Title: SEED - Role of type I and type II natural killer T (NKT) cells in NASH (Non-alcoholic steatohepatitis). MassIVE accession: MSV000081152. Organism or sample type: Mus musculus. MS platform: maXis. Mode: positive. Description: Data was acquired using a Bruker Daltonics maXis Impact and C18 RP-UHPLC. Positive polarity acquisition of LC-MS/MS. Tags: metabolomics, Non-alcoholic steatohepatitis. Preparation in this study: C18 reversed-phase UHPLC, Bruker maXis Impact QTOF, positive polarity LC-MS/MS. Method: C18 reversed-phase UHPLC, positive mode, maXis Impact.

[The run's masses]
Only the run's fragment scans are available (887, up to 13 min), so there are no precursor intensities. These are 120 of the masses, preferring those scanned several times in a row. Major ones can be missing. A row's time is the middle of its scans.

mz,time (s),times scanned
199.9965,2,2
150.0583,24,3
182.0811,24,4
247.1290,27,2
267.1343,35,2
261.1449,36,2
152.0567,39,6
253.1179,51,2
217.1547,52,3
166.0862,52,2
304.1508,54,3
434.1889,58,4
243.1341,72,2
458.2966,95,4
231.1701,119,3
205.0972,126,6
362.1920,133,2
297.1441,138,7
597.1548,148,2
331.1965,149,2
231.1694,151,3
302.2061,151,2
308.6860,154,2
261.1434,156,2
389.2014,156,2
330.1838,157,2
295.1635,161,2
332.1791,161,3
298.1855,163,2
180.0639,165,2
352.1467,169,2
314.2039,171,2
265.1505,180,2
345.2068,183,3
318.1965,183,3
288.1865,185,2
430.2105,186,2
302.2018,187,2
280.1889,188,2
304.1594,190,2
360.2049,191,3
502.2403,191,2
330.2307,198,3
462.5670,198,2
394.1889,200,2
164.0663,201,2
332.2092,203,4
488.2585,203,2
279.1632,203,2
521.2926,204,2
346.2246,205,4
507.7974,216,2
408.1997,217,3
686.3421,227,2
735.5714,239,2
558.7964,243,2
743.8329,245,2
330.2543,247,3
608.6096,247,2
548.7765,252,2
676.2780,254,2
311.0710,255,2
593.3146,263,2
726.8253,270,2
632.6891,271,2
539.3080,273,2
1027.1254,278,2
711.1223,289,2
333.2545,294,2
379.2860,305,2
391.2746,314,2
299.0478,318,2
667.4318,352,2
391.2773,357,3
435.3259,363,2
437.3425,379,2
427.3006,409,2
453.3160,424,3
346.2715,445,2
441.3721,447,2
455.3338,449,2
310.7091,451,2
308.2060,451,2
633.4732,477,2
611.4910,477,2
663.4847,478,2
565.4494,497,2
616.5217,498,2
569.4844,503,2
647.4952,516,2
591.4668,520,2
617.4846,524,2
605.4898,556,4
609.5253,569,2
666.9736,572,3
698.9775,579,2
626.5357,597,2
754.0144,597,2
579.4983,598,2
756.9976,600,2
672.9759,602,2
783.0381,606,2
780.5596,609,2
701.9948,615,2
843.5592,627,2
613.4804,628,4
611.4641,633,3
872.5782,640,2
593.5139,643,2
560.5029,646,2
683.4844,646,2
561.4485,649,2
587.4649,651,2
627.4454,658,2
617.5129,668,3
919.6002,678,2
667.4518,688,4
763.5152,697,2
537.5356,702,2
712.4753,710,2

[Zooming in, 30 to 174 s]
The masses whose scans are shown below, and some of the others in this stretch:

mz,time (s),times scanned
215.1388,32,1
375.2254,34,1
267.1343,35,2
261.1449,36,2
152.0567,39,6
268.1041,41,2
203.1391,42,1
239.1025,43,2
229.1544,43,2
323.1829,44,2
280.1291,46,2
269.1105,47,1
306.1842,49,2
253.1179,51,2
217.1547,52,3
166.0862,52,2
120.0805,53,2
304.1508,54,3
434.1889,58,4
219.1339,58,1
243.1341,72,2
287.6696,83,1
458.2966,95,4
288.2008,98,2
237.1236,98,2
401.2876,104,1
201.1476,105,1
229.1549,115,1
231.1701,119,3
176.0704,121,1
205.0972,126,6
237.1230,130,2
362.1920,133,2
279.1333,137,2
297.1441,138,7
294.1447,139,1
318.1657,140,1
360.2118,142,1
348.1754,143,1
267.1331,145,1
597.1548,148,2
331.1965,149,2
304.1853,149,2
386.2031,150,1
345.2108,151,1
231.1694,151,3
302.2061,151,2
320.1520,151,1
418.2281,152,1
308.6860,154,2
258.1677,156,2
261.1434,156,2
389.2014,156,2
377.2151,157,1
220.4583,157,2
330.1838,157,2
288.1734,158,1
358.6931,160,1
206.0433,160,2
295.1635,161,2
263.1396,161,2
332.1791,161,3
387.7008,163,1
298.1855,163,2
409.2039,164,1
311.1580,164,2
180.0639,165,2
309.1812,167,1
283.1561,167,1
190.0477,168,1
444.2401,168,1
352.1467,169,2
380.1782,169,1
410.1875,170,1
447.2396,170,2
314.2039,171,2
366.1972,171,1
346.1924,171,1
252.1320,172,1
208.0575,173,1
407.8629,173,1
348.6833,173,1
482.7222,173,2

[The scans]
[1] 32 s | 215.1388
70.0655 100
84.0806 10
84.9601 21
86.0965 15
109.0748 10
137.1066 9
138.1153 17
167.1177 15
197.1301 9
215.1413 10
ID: Peaks explained: 197.1301 C10H17N2O2+, 167.1177 C9H15N2O+, 109.0748 C6H9N2+, 86.0965 C5H12N+, 84.0806 C5H10N+, 70.0655 C4H8N+. Ion C10H19N2O3+, likely [M+H]+ of C10H18N2O3; structure open. Likely class: Carboxylic acids and derivatives.
Candidates for C10H18N2O3 [M+H]+, with the chance of each: H-Pro-Val-OH, CC(C)C(NC(=O)C1CCCN1)C(=O)O (31%) | none of these (69%)

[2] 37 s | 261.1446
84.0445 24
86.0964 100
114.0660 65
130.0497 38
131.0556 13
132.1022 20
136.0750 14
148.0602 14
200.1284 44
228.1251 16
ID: Assigned product ions: 200.1284 C10H18NO3+, 148.0602 C5H10NO4+, 132.1022 C6H14NO2+, 130.0497 C5H8NO3+, 86.0964 C5H12N+, 84.0445 C4H6NO+. Ion C11H21N2O5+, likely [M+H]+ of C11H20N2O5; structure open. Likely class: Carboxylic acids and derivatives.
Candidates for C11H20N2O5 [M+H]+, with the chance of each: Leu-Glu, CC(C)CC(N)C(=O)NC(CCC(=O)O)C(=O)O (7%) | Isoleucylglutamate, CCC(C)C(N)C(=O)NC(CCC(=O)O)C(=O)O (4%) | none of these (89%)

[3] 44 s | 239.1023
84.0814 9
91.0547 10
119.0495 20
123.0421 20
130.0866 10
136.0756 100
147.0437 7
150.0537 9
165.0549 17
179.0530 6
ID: Diagnostic: 136.0756 tyrosine immonium. Formula C11H14N2O4, ion [M+H]+. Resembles Gly-Tyr (NCC(=O)NC(Cc1ccc(O)cc1)C(=O)O) but not peak for peak; possibly an isomer.

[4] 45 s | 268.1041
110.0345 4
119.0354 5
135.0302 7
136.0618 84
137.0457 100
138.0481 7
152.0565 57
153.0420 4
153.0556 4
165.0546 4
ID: Assigned ions: 152.0565 C5H6N5O+, 137.0457 C5H5N4O+. Ion C10H14N5O4+, likely [M+H]+ of C10H13N5O4; structure open. Likely class: Purine nucleosides.
Candidates for C10H13N5O4 [M+H]+, with the chance of each: 2'-Deoxyguanosine, N=c1nc(O)c2ncn(C3CC(O)C(CO)O3)c2[nH]1 (14%) | none of these (86%)

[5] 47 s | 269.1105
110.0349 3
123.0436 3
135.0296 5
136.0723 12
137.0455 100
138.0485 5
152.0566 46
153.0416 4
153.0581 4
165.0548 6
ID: Tentative formulas, best first: C12H17N2O5+, score 0.16. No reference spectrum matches.

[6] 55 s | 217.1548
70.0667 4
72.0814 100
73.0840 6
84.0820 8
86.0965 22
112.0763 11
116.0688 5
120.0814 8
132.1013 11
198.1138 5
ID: Assigned ions: 86.0965 C5H12N+, 72.0814 C4H10N+. Ion C10H21N2O3+, likely [M+H]+ of C10H20N2O3; structure open. Likely class: Carboxylic acids and derivatives.

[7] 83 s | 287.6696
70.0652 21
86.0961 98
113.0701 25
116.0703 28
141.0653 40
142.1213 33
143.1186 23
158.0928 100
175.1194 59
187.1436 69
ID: Low-mass fragments fit 86.0961 C5H12N+, 70.0652 C4H8N+. Commonly read as 86.0961 (leucine or isoleucine immonium), 70.0652 (proline immonium), though other structures fit. No formula scored well. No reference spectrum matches.

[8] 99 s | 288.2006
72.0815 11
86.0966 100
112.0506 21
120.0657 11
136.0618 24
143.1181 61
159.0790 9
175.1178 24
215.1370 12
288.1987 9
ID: Low-mass fragments fit 86.0966 C5H12N+, 72.0815 C4H10N+. Commonly read as 86.0966 (leucine or isoleucine immonium), though other structures fit. No formula scored well. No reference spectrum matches.

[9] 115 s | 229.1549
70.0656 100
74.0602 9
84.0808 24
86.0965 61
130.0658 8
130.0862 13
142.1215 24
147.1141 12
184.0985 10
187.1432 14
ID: Losses from the precursor: C2H2O to 187.1432. Assigned ions: 86.0965 C5H12N+, 70.0656 C4H8N+. Ion C11H21N2O3+, likely [M+H]+ of C11H20N2O3; structure open. Likely class: Carboxylic acids and derivatives.

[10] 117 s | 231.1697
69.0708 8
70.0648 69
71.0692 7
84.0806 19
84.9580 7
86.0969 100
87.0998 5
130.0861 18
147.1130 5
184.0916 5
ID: Tentatively H-Ile-Val-OH, CCC(C)C(N)C(=O)NC(C(=O)O)C(C)C or a related isomer (C11H22N2O3, [M+H]+). Likely class: Carboxylic acids and derivatives. This scan alone may not settle the call.
Candidates for C11H22N2O3 [M+H]+, with the chance of each: H-Ile-Val-OH, CCC(C)C(N)C(=O)NC(C(=O)O)C(C)C (10%) | Leucylvaline, CC(C)CC(N)C(=O)NC(C(=O)O)C(C)C (8%) | none of these (82%)

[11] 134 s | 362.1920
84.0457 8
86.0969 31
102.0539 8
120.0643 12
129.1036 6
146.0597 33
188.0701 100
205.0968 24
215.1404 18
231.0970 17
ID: Low-mass fragments fit 129.1036 C6H13N2O+, 120.0643 C4H10NO3+, 102.0539 C4H8NO2+, 86.0969 C5H12N+, 84.0457 C4H6NO+. Commonly read as 86.0969 (leucine or isoleucine immonium), though other structures fit. No formula scored well. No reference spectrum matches.

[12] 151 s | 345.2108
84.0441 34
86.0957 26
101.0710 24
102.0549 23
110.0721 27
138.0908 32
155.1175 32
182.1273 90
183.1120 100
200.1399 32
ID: Fragments: 183.1120 C9H15N2O2+, 182.1273 C9H16N3O+, 84.0441 C4H6NO+. Tentatively Gln-Val-Val, CC(C)C(NC(=O)C(NC(=O)C(N)CCC(N)=O)C(C)C)C(=O)O or a related isomer (C15H28N4O5, [M+H]+).
Candidates for C15H28N4O5 [M+H]+, with the chance of each: Gln-Val-Val, CC(C)C(NC(=O)C(NC(=O)C(N)CCC(N)=O)C(C)C)C(=O)O (39%) | none of these (61%)

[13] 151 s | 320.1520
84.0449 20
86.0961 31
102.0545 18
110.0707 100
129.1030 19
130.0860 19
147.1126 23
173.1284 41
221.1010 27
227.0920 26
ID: Low-mass fragments fit 102.0545 C4H8NO2+, 86.0961 C5H12N+, 84.0449 C4H6NO+. Commonly read as 86.0961 (leucine or isoleucine immonium), 84.0449 (glutamate or glutamine fragment), though other structures fit. No formula scored well. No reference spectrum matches.

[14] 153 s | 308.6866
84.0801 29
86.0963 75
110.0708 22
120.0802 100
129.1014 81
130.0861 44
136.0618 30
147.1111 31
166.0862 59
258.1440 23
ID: Low-mass fragments fit 86.0963 C5H12N+, 84.0801 C5H10N+. Commonly read as 86.0963 (leucine or isoleucine immonium), 84.0801 (lysine or pipecolate immonium), though other structures fit. No formula scored well. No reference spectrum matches.

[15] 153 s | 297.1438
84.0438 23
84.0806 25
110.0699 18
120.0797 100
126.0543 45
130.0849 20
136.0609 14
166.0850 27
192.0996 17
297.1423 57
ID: Ion C14H21N2O5+, likely [M+H]+ of C14H20N2O5; structure open. Likely class: Carboxylic acids and derivatives. This scan alone may not settle the call.
Candidates for C14H20N2O5 [M+H]+, with the chance of each: CC(=O)NC(CCCCn1cc(O)c(=O)cc1C)C(=O)O (in silico) (6%) | CC(=O)NC(CCCCn1ccc(=O)c(O)c1C)C(=O)O (in silico) (4%) | CC(=O)NC(CCCCNCC(=O)c1ccco1)C(=O)O (in silico) (3%) | none of these (87%)

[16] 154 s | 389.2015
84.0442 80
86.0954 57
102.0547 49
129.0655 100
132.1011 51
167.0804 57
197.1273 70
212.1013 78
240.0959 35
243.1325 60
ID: Assigned ions: 212.1013 C9H14N3O3+, 197.1273 C10H17N2O2+, 129.0655 C5H9N2O2+, 84.0442 C4H6NO+. Tentatively Glu-Gln-Leu, CC(C)CC(NC(=O)C(CCC(N)=O)NC(=O)C(N)CCC(=O)O)C(=O)O or a related isomer (C16H28N4O7, [M+H]+).
Candidates for C16H28N4O7 [M+H]+, with the chance of each: Glu-Gln-Leu, CC(C)CC(NC(=O)C(CCC(N)=O)NC(=O)C(N)CCC(=O)O)C(=O)O (16%) | Glu-Gln-Ile, CCC(C)C(NC(=O)C(CCC(N)=O)NC(=O)C(N)CCC(=O)O)C(=O)O (6%) | Gln-Glu-Leu, CC(C)CC(NC(=O)C(CCC(=O)O)NC(=O)C(N)CCC(N)=O)C(=O)O (3%) | none of these (75%)

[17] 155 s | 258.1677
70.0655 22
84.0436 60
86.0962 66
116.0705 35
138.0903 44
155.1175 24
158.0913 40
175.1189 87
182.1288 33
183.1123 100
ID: Ion formula probably C13H24NO4+. The call may need more than this one scan.
Candidates for C13H23NO4 [M+H]+, with the chance of each: 4-oxo-4-(2,2,6,6-tetramethylpiperidin-4-yl)oxybutanoic acid, CC1(C)CC(OC(=O)CCC(=O)O)CC(C)(C)N1 (22%) | none of these (78%)

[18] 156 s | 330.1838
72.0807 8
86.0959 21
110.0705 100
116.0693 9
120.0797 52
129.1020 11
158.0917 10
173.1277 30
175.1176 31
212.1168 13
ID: Low-mass fragments fit 116.0693 C5H10NO2+, 86.0959 C5H12N+, 72.0807 C4H10N+. Commonly read as 86.0959 (leucine or isoleucine immonium), though other structures fit. No formula scored well. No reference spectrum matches.

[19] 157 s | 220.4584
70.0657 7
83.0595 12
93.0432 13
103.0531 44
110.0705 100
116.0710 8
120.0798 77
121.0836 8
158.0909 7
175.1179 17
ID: No formula scored well. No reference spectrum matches.

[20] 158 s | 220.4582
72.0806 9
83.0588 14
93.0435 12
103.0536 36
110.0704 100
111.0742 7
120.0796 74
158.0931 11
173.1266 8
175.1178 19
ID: No formula scored well. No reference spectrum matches.

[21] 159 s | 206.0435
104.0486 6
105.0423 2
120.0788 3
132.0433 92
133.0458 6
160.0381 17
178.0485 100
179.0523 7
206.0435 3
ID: Assigned product ions: 178.0485 C9H8NO3+, 160.0381 C9H6NO2+, 132.0433 C8H6NO+, 104.0486 C7H6N+. Neutral formula C10H7NO4 ([M+H]+); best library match xanthurenic acid, SMILES O=C(O)c1cc(O)c2cccc(O)c2n1. (Quinolines and derivatives)

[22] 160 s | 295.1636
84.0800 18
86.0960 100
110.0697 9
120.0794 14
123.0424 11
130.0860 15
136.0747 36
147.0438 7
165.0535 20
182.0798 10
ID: Fragments: 136.0747 C8H10NO+, 86.0960 C5H12N+. Tentatively H-Leu-Tyr-OH, CC(C)CC(N)C(=O)NC(Cc1ccc(O)cc1)C(=O)O or a related isomer (C15H22N2O4, [M+H]+). Likely class: Carboxylic acids and derivatives.

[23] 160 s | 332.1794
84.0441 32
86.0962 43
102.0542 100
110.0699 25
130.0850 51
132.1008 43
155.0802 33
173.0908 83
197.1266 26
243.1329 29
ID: Fragment formulas: 173.0908 C7H13N2O3+, 155.0802 C7H11N2O2+, 132.1008 C6H14NO2+, 130.0850 C6H12NO2+, 102.0542 C4H8NO2+, 86.0962 C5H12N+. Ion C14H26N3O6+, likely [M+H]+ of C14H25N3O6; structure open.

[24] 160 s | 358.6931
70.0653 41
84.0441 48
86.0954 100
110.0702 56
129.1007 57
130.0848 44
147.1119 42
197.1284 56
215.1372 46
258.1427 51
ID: Low-mass fragments fit 86.0954 C5H12N+, 70.0653 C4H8N+. Commonly read as 86.0954 (leucine or isoleucine immonium), 70.0653 (proline immonium), though other structures fit. No formula scored well. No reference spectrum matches.

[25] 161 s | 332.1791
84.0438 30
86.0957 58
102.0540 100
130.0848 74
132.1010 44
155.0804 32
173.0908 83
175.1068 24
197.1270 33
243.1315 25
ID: Ion C14H26N3O6+, likely [M+H]+ of C14H25N3O6; structure open. This scan alone may not settle the call.

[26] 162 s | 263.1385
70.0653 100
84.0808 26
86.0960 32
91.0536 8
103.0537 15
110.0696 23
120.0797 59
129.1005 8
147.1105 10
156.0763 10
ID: Assigned ions: 86.0960 C5H12N+, 70.0653 C4H8N+. Ion formula probably C14H19N2O3+. Likely class: Carboxylic acids and derivatives.
Candidates for C14H18N2O3 [M+H]+, with the chance of each: Prolylyphenylalanine, O=C(O)C(Cc1ccccc1)NC(=O)C1CCCN1 (36%) | none of these (64%)

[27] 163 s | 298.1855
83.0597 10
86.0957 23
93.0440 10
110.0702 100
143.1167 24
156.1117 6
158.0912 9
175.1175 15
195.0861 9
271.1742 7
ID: Low-mass fragments fit 86.0957 C5H12N+. Commonly read as 86.0957 (leucine or isoleucine immonium), though other structures fit. No formula scored well. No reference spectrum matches.

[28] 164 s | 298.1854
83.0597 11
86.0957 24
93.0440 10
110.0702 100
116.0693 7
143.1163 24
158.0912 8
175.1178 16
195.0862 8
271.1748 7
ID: Low-mass fragments fit 86.0957 C5H12N+. Commonly read as 86.0957 (leucine or isoleucine immonium), though other structures fit. No formula scored well. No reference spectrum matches.

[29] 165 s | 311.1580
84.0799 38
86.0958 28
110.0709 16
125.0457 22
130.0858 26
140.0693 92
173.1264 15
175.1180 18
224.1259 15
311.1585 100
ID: Ion formula probably C15H23N2O5+. This scan alone may not settle the call.

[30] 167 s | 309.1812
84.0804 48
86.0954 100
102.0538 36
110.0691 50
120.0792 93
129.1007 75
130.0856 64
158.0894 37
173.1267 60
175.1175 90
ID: Ion formula probably C16H25N2O4+. The call may need more than this one scan.

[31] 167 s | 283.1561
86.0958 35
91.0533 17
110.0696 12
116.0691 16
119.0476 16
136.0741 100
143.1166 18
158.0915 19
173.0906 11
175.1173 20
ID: Low-mass fragments fit 86.0958 C5H12N+. Commonly read as 86.0958 (leucine or isoleucine immonium), though other structures fit. Tentative formulas, best first: C16H19N4O+, score 0.18. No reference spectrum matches.

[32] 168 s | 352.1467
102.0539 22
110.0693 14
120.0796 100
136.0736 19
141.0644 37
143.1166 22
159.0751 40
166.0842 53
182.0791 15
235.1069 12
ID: Peaks explained: 159.0751 C6H11N2O3+, 143.1166 C7H15N2O+, 141.0644 C6H9N2O2+, 102.0539 C4H8NO2+. Ion C16H22N3O6+, likely [M+H]+ of C16H21N3O6; structure open.
Candidates for C16H21N3O6 [M+H]+, with the chance of each: Gly-Glu-Phe, NCC(=O)NC(CCC(=O)O)C(=O)NC(Cc1ccccc1)C(=O)O (10%) | Glu-Gly-Phe, NC(CCC(=O)O)C(=O)NCC(=O)NC(Cc1ccccc1)C(=O)O (4%) | none of these (86%)

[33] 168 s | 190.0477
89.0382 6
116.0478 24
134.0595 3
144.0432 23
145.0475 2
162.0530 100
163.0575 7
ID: Losses from the precursor: CO to 162.0530, CH2O2 to 144.0432, C2H2O3 to 116.0478. Assigned ions: 162.0530 C9H8NO2+, 144.0432 C9H6NO+, 116.0478 C8H6N+. Likely Kynurenic acid, O=C(O)c1cc(=O)c2ccccc2[nH]1 (C10H7NO3, [M+H]+). Likely class: Quinolines and derivatives.
Candidates for C10H7NO3 [M+H]+, with the chance of each: Kynurenic acid, O=C(O)c1cc(=O)c2ccccc2[nH]1 (80%) | 8-hydroxy-2-quinolinecarboxylic acid, O=C(O)c1ccc2cccc(O)c2n1 (5%) | none of these (15%)

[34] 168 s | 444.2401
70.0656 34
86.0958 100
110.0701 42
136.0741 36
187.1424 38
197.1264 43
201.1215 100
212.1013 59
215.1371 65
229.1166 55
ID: Low-mass fragments fit 86.0958 C5H12N+, 70.0656 C4H8N+. Commonly read as 86.0958 (leucine or isoleucine immonium), 70.0656 (proline immonium), though other structures fit. No formula scored well. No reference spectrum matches.

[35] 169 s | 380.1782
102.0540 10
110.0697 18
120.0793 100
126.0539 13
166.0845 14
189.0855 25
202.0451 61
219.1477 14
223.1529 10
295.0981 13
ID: Fragment formulas: 219.1477 C13H19N2O+, 202.0451 C6H8N3O5+, 189.0855 C7H13N2O4+, 166.0845 C9H12NO2+, 126.0539 C6H8NO2+, 110.0697 C5H8N3+. Ion C18H26N3O6+, likely [M+H]+ of C18H25N3O6; structure open.
Candidates for C18H25N3O6 [M+H]+, with the chance of each: Val-Phe-Asp, CC(C)C(N)C(=O)NC(Cc1ccccc1)C(=O)NC(CC(=O)O)C(=O)O (20%) | none of these (80%)

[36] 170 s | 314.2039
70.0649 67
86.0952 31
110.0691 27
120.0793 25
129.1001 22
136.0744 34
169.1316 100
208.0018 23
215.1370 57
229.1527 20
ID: Low-mass fragments fit 86.0952 C5H12N+, 70.0649 C4H8N+. Commonly read as 86.0952 (leucine or isoleucine immonium), 70.0649 (proline immonium), though other structures fit. No formula scored well. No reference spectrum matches.

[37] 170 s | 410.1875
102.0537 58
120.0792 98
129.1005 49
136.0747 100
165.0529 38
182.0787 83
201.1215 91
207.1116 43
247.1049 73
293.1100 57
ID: Tentatively Glu-Val-Tyr, CC(C)C(NC(=O)C(N)CCC(=O)O)C(=O)NC(Cc1ccc(O)cc1)C(=O)O or a related isomer (C19H27N3O7, [M+H]+).
Candidates for C19H27N3O7 [M+H]+, with the chance of each: Glu-Val-Tyr, CC(C)C(NC(=O)C(N)CCC(=O)O)C(=O)NC(Cc1ccc(O)cc1)C(=O)O (8%) | Val-Glu-Tyr, CC(C)C(N)C(=O)NC(CCC(=O)O)C(=O)NC(Cc1ccc(O)cc1)C(=O)O (5%) | none of these (87%)

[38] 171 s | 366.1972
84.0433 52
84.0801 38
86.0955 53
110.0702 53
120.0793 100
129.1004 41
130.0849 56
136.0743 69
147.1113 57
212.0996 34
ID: Peaks explained: 147.1113 C6H15N2O2+, 136.0743 C8H10NO+, 130.0849 C6H12NO2+. Ion C18H28N3O5+, likely [M+H]+ of C18H27N3O5; structure open.

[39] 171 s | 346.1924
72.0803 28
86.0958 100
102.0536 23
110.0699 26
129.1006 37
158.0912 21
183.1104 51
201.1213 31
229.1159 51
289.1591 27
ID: Low-mass fragments fit 102.0536 C4H8NO2+, 86.0958 C5H12N+, 72.0803 C4H10N+. Commonly read as 86.0958 (leucine or isoleucine immonium), though other structures fit. No formula scored well. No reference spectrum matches.

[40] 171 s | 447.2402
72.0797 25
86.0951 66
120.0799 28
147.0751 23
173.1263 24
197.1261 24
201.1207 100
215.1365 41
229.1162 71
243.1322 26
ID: Ion C19H35N4O8+, likely [M+H]+ of C19H34N4O8; structure open. Likely class: Polypeptides.
Candidates for C19H34N4O8 [M+H]+, with the chance of each: CC(C)CC(NC(=O)C(CCC(=O)O)NC(=O)C(N)C(C)C)C(=O)NC(CO)C(=O)O (in silico) (12%) | CCC(C)C(NC(=O)C(CCC(=O)O)NC(=O)C(N)C(C)C)C(=O)NC(CO)C(=O)O (in silico) (5%) | none of these (83%)

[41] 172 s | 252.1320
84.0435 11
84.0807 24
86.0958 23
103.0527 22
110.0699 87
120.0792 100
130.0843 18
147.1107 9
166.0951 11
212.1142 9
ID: Low-mass fragments fit 86.0958 C5H12N+, 84.0807 C5H10N+. Commonly read as 86.0958 (leucine or isoleucine immonium), 84.0807 (lysine or pipecolate immonium), though other structures fit. No formula scored well. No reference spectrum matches.

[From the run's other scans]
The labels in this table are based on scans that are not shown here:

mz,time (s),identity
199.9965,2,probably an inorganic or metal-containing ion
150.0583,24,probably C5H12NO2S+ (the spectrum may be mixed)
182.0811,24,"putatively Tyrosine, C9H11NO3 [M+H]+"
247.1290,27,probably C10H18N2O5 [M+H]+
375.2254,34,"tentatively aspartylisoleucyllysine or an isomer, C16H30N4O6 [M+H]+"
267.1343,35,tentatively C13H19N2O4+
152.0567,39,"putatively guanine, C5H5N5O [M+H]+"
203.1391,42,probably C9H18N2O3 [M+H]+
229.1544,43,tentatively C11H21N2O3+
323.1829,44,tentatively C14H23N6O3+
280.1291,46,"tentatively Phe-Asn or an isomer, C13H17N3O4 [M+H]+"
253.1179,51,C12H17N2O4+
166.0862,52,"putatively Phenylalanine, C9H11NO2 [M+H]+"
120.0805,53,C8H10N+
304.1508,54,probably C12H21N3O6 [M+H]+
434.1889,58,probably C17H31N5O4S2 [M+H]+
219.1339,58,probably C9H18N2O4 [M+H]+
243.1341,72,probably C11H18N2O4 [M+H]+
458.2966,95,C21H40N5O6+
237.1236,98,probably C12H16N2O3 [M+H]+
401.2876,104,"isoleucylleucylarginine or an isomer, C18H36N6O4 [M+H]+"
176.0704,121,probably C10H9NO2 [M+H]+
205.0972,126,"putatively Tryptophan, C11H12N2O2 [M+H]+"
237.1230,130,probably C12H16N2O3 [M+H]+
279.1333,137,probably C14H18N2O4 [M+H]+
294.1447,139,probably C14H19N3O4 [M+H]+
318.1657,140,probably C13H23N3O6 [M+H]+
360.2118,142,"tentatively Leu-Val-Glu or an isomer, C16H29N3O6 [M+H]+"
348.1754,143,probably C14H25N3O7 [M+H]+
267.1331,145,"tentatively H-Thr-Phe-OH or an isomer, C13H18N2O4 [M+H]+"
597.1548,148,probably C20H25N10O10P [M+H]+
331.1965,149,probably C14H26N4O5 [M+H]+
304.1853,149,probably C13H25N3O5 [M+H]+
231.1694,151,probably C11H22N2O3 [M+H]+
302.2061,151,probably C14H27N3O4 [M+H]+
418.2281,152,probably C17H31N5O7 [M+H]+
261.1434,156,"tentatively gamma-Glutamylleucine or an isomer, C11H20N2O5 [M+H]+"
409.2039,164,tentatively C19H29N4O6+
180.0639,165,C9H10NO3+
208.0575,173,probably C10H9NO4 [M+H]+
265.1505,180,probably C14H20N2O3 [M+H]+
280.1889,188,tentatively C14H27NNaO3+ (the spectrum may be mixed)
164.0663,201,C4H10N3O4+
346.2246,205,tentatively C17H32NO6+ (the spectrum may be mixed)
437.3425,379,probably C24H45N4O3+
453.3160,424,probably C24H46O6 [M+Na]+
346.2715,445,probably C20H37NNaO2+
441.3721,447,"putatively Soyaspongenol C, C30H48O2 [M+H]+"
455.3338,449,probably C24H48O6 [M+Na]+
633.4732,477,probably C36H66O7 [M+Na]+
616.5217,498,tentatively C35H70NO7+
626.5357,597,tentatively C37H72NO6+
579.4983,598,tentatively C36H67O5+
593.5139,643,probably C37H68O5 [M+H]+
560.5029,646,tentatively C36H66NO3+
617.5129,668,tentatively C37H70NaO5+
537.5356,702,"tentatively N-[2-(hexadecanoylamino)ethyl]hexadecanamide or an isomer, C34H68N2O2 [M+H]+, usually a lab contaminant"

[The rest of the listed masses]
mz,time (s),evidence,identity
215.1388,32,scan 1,probably C10H18N2O3 [M+H]+
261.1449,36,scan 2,probably C11H20N2O5 [M+H]+
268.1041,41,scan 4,probably C10H13N5O4 [M+H]+
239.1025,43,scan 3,"tentatively Gly-Tyr or an isomer, C11H14N2O4 [M+H]+"
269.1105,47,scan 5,no label
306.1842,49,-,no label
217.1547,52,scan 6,probably C10H20N2O3 [M+H]+
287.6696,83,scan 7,no label
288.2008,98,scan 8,no label
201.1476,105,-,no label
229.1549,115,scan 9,probably C11H20N2O3 [M+H]+
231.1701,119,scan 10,"tentatively H-Ile-Val-OH or an isomer, C11H22N2O3 [M+H]+"
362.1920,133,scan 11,no label
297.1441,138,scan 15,probably C14H20N2O5 [M+H]+
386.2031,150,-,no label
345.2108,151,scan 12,"tentatively Gln-Val-Val or an isomer, C15H28N4O5 [M+H]+"
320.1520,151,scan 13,no label
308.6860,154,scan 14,no label
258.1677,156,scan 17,tentatively C13H24NO4+
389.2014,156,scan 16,"tentatively Glu-Gln-Leu or an isomer, C16H28N4O7 [M+H]+"
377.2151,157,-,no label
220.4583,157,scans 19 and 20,no label
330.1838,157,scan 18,no label
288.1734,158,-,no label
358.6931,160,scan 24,no label
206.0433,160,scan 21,"putatively xanthurenic acid, C10H7NO4 [M+H]+"
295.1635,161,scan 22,"tentatively H-Leu-Tyr-OH or an isomer, C15H22N2O4 [M+H]+"
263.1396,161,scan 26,tentatively C14H19N2O3+
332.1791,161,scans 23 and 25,probably C14H25N3O6 [M+H]+
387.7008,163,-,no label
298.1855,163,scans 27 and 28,no label
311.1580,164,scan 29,tentatively C15H23N2O5+
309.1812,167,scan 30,tentatively C16H25N2O4+
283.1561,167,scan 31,no label
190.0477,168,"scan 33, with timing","likely Kynurenic acid, C10H7NO3 [M+H]+, though it may just be [M+H-H2O]+ of the molecule that gives 208.0575 (C10H9NO4)"
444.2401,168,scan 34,no label
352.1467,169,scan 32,probably C16H21N3O6 [M+H]+
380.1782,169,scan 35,probably C18H25N3O6 [M+H]+
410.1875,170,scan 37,"tentatively Glu-Val-Tyr or an isomer, C19H27N3O7 [M+H]+"
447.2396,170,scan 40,probably C19H34N4O8 [M+H]+
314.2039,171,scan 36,no label
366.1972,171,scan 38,probably C18H27N3O5 [M+H]+
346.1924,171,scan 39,no label
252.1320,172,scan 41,no label
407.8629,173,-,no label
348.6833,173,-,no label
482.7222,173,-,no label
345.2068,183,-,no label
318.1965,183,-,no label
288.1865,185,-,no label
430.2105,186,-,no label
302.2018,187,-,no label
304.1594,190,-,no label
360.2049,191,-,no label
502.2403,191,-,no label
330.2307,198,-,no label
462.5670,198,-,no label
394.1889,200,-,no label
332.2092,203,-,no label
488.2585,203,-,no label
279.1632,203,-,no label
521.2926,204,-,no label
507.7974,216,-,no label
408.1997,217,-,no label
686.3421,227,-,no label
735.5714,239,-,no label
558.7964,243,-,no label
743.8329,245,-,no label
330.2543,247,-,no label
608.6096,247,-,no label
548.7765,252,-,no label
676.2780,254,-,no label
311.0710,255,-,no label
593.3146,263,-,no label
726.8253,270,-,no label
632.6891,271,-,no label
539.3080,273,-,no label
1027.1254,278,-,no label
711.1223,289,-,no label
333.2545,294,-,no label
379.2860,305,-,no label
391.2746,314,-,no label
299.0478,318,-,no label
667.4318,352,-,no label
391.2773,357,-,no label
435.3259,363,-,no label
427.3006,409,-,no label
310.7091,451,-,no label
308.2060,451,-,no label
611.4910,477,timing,probably [M+H]+ of the molecule that gives 633.4732 (C36H66O7)
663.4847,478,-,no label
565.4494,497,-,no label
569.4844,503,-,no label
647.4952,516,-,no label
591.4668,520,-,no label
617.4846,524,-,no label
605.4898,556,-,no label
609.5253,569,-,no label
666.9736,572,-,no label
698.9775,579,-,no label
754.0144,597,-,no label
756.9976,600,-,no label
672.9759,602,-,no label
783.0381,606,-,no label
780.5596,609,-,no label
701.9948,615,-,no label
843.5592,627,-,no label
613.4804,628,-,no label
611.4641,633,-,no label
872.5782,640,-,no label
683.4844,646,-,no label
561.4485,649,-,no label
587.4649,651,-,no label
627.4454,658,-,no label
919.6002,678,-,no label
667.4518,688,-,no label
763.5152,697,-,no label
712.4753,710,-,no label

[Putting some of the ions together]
- At 477 s, 2 masses probably come from one molecule, C36H66O7: 633.4732 [M+Na]+ and 611.4910 [M+H]+.